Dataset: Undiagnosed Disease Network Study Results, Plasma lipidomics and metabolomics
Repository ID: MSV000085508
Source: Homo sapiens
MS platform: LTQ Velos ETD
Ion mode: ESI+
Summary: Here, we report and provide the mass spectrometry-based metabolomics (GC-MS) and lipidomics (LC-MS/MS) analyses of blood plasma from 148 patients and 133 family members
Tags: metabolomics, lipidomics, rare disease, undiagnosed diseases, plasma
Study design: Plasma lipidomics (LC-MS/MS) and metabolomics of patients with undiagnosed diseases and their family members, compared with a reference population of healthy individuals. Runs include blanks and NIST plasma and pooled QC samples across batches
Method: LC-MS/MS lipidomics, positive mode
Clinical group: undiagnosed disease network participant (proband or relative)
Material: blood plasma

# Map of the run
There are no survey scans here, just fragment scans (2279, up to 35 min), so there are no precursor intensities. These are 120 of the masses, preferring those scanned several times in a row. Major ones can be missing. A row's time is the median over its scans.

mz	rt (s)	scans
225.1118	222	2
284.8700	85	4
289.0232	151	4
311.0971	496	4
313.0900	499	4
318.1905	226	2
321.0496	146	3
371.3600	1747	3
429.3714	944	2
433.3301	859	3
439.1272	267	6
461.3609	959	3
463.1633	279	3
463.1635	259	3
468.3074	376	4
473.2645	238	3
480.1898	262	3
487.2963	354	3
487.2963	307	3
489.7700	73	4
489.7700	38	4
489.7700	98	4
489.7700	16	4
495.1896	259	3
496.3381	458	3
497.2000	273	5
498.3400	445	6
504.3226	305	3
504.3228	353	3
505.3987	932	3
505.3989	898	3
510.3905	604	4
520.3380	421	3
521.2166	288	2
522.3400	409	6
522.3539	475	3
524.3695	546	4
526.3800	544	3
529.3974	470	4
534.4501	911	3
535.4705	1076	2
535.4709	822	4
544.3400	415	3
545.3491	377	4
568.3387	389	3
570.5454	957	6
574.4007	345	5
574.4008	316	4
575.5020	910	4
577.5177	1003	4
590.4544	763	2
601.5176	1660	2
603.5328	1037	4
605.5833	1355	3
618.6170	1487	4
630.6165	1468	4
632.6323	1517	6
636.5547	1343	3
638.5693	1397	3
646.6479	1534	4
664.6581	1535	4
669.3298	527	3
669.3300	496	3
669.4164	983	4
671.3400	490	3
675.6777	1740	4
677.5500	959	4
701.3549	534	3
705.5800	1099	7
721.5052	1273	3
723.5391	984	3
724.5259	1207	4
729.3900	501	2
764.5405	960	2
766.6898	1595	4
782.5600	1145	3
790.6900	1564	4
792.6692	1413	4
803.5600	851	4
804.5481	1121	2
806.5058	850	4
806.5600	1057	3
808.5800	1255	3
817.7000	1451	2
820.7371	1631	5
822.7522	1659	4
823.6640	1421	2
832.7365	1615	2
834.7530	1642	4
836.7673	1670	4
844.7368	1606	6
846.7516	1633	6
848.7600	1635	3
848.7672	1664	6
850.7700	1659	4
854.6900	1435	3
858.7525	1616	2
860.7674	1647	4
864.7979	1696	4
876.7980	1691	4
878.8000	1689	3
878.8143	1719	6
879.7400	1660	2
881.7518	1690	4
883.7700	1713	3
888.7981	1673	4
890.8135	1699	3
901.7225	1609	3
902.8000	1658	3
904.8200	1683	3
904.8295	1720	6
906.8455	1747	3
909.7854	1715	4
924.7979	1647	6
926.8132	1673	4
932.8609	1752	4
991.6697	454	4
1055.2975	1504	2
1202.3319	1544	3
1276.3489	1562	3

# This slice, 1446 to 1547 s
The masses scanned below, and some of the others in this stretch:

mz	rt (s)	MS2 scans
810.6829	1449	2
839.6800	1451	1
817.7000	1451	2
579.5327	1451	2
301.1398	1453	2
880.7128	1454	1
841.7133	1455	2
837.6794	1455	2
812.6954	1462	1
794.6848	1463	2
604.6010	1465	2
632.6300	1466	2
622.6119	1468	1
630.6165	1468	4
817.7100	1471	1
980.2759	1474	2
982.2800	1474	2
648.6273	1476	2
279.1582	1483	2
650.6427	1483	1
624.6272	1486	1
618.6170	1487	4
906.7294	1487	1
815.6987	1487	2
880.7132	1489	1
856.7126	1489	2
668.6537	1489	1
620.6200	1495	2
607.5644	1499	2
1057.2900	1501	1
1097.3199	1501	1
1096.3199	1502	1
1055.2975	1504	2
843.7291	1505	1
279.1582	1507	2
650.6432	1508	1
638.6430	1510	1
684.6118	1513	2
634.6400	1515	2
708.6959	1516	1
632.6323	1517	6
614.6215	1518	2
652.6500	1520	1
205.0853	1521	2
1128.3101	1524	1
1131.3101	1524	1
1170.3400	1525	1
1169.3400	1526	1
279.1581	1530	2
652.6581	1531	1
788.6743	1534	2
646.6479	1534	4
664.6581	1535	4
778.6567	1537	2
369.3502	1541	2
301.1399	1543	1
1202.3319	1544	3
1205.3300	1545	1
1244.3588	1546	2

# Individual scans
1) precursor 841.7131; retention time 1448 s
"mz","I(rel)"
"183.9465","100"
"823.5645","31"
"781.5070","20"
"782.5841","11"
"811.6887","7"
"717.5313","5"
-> Best ion formula, uncertain: C49H98N2O6P+. A better scan would help confirm this. Much of the strong signal is not assigned to this ion.

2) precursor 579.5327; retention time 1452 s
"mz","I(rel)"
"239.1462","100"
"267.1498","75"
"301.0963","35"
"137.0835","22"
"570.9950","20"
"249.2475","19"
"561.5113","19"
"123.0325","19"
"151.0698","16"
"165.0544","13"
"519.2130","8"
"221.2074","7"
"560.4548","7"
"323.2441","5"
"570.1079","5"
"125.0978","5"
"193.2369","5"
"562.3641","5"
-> The ion is C37H71O4+. A better scan would help confirm this.

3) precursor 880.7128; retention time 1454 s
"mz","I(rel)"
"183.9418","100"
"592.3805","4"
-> Best ion formula, uncertain: C52H99NO7P+. A better scan would help confirm this. Much of the strong signal is not assigned to this ion.

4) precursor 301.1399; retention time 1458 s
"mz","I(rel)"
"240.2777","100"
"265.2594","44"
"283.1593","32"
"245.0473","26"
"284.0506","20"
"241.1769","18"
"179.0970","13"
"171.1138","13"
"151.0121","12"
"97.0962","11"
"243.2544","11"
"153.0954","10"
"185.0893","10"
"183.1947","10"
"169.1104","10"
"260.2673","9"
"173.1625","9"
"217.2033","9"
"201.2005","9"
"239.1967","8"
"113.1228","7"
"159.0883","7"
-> The ion is C16H22NaO4+. Another ion of the same compound would help confirm this.

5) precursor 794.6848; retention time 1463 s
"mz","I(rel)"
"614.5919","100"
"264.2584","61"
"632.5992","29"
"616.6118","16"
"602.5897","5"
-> The ion is C48H92NO7+. A better scan would help confirm this.

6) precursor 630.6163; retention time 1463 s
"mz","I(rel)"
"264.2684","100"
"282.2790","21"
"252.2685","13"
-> A weak lead: Cer 42:2;O2, C42H81NO3, [M+H-H2O]+.

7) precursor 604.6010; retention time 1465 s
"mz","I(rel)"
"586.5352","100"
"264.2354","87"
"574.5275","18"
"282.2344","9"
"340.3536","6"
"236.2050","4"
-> The ion is C40H78NO2+. A better scan would help confirm this. Much of the strong signal is not assigned to this ion.

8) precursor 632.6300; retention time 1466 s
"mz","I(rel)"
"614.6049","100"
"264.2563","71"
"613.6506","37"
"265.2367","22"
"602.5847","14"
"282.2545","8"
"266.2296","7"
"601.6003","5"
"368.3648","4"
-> Reads as inorganic or metal-containing ion.

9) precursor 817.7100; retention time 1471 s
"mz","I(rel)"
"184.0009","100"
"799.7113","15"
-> Probably SM 42:0;O2, C47H97N2O6P, as [M+H]+. A better scan would help confirm this.

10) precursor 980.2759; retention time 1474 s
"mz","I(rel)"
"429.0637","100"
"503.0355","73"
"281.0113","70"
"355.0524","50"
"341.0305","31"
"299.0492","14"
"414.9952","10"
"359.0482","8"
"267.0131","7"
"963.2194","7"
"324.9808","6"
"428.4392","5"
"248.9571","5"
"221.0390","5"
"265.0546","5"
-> Reads as siloxane background ion. A better scan would help confirm this.

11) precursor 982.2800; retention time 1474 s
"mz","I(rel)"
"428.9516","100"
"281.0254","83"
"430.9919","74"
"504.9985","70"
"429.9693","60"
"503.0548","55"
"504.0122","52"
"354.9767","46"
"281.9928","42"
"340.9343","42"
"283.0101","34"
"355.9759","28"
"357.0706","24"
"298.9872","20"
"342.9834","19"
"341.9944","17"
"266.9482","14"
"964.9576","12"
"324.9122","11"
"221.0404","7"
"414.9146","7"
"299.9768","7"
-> Best ion formula, uncertain: C43H52NO25+. A better scan would help confirm this.

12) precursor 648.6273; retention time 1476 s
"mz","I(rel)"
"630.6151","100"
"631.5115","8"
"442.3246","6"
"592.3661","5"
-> Best ion formula, uncertain: C42H82NO3+.

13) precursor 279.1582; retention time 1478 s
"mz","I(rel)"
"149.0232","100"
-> C16H23O4+; most likely C16H22O4 as [M+H]+. No structure assigned.
Possible structures for C16H22O4 [M+H]+ (probability): Dibutyl phthalate, CCCCOC(=O)c1ccccc1C(=O)OCCCC: 0.27; Diisobutyl phthalate, CC(C)COC(=O)c1ccccc1C(=O)OCC(C)C: 0.08; Octyl hydrogen phthalate, CCCCCCCCOC(=O)c1ccccc1C(=O)O: 0.07; something else: 0.58

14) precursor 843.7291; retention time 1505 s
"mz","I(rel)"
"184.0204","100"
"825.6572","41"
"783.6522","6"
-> Best ion formula, uncertain: C49H100N2O6P+. A better scan would help confirm this. Much of the strong signal is not assigned to this ion.

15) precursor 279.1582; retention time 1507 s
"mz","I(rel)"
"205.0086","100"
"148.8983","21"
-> Best ion formula, uncertain: C16H23O4+. Much of the strong signal is not assigned to this ion.

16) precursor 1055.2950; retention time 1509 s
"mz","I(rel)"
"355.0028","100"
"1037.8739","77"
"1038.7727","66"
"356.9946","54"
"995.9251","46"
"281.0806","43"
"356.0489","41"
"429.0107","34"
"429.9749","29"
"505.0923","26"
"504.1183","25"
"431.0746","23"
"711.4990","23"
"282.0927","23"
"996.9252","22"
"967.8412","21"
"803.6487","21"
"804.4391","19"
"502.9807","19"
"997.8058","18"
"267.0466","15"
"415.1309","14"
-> Reads as siloxane background ion. A better scan would help confirm this.

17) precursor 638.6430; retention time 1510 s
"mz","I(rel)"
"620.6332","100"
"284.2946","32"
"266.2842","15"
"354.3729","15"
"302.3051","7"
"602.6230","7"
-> Mass differences fit H2O to 620.6332. Fragments: 620.6332 C41H82NO2+, 354.3729 C23H48NO+, 284.2946 C18H38NO+, 266.2842 C18H36N+. Probably Cer 41:0;O2, C41H83NO3, as [M+H]+.

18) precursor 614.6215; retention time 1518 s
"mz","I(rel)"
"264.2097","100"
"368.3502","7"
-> The ion is C42H80NO+. A better scan would help confirm this. Much of the strong signal is not assigned to this ion.

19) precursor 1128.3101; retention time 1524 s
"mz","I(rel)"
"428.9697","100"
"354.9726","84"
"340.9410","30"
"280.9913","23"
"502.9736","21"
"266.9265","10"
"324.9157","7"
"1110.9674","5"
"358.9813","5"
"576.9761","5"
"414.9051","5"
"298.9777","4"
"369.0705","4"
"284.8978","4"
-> Reads as siloxane background ion. A better scan would help confirm this.

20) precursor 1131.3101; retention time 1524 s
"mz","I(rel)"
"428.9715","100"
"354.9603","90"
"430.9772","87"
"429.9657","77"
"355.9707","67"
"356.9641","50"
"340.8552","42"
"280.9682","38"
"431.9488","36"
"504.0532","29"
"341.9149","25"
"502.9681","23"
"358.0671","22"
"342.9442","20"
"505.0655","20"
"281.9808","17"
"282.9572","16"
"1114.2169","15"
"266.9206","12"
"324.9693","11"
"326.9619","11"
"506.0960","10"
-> Reads as siloxane background ion. A better scan would help confirm this.

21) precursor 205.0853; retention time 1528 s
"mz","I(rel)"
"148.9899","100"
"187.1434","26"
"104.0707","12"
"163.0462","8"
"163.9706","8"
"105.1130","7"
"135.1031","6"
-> Best ion formula, uncertain: C12H13O3+. A better scan would help confirm this. Much of the strong signal is not assigned to this ion.

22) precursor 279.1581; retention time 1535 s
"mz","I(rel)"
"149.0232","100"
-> C16H23O4+; most likely C16H22O4 as [M+H]+. No structure assigned. Class: Benzene and substituted derivatives.
Possible structures for C16H22O4 [M+H]+ (probability): Dibutyl phthalate, CCCCOC(=O)c1ccccc1C(=O)OCCCC: 0.27; Diisobutyl phthalate, CC(C)COC(=O)c1ccccc1C(=O)OCC(C)C: 0.07; Octyl hydrogen phthalate, CCCCCCCCOC(=O)c1ccccc1C(=O)O: 0.06; something else: 0.60

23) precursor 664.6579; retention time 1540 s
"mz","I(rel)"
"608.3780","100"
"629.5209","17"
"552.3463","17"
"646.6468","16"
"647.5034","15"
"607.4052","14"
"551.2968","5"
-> Mass differences fit H2O to 646.6468. Best ion formula, uncertain: C43H86NO3+. Much of the strong signal is not assigned to this ion.

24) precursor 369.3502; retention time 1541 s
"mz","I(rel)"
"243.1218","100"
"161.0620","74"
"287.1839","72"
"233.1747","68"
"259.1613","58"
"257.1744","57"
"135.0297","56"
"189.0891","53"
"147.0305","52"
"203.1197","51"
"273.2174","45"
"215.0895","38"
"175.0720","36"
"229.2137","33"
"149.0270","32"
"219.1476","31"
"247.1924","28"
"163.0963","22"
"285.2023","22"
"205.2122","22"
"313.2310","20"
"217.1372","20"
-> The ion is C27H45+. A better scan would help confirm this. Much of the strong signal is not assigned to this ion.

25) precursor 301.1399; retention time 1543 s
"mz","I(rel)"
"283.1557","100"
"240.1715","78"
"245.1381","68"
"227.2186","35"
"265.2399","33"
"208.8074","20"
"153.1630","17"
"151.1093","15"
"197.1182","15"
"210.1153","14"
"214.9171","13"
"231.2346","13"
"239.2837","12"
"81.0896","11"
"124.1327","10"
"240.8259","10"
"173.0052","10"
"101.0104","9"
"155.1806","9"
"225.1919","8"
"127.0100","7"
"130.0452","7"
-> Best ion formula, uncertain: C16H22NaO4+. A better scan would help confirm this.

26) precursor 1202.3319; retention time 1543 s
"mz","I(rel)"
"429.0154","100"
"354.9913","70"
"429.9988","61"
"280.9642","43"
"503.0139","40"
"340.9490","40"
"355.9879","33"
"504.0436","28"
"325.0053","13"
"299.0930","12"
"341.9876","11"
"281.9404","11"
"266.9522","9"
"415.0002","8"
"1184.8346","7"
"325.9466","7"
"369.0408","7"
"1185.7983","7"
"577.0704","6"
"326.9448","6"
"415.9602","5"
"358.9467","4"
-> Reads as siloxane background ion. A better scan would help confirm this.

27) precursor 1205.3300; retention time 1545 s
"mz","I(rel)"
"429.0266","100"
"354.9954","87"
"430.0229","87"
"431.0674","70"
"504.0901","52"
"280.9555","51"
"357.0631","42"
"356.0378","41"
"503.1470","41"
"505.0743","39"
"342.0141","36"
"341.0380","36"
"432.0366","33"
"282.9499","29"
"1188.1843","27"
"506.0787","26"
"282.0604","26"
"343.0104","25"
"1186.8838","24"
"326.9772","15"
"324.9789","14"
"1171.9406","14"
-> Reads as siloxane background ion. A better scan would help confirm this.

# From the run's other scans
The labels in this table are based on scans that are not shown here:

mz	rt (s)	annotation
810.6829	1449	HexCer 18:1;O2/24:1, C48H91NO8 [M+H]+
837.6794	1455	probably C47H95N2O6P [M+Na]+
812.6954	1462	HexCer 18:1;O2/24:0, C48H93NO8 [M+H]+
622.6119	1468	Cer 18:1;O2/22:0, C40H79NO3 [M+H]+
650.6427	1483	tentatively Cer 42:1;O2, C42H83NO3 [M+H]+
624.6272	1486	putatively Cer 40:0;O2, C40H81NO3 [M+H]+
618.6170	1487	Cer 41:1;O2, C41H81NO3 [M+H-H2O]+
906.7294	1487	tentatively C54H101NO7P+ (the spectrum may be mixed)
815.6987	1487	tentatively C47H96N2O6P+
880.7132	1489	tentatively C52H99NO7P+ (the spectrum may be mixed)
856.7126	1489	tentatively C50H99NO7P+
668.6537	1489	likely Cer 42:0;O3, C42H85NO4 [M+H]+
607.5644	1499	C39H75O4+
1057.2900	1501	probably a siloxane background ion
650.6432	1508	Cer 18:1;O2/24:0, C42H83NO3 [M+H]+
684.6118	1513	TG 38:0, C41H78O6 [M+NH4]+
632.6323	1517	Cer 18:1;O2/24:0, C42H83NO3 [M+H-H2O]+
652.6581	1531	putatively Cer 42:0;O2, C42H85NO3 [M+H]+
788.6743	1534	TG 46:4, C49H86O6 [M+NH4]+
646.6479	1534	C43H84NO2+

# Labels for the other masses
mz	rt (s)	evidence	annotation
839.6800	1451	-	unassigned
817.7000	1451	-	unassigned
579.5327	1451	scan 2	probably C37H71O4+
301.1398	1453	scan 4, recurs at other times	probably C16H22NaO4+ (perhaps background, or a peak's tail)
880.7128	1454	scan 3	tentatively C52H99NO7P+ (the spectrum may be mixed)
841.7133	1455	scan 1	tentatively C49H98N2O6P+ (the spectrum may be mixed)
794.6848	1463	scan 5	probably C48H92NO7+
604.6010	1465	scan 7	probably C40H78NO2+ (the spectrum may be mixed)
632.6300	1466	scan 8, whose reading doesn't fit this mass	unassigned
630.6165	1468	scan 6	tentatively Cer 42:2;O2, C42H81NO3 [M+H-H2O]+
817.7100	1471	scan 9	likely SM 42:0;O2, C47H97N2O6P [M+H]+
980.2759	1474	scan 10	probably a siloxane background ion
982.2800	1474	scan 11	tentatively C43H52NO25+
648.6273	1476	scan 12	tentatively C42H82NO3+
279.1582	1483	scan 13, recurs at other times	probably C16H22O4 [M+H]+ (perhaps background, or a peak's tail)
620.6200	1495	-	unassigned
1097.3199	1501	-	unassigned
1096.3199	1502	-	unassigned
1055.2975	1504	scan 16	probably a siloxane background ion
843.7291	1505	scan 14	tentatively C49H100N2O6P+ (the spectrum may be mixed)
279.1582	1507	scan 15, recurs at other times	tentatively C16H23O4+ (the spectrum may be mixed) (perhaps background, or a peak's tail)
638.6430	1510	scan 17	likely Cer 41:0;O2, C41H83NO3 [M+H]+
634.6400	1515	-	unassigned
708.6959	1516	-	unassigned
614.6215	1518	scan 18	probably C42H80NO+ (the spectrum may be mixed)
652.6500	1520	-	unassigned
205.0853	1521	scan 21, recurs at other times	tentatively C12H13O3+ (the spectrum may be mixed) (perhaps background, or a peak's tail)
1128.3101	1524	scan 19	probably a siloxane background ion
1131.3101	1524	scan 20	probably a siloxane background ion
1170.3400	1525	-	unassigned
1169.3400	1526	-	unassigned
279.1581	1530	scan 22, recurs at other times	probably C16H22O4 [M+H]+ (perhaps background, or a peak's tail)
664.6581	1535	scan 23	tentatively C43H86NO3+ (the spectrum may be mixed)
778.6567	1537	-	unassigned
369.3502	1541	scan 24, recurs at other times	probably C27H45+ (the spectrum may be mixed) (perhaps background, or a peak's tail)
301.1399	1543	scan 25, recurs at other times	tentatively C16H22NaO4+ (perhaps background, or a peak's tail)
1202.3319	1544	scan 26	probably a siloxane background ion
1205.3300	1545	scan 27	probably a siloxane background ion
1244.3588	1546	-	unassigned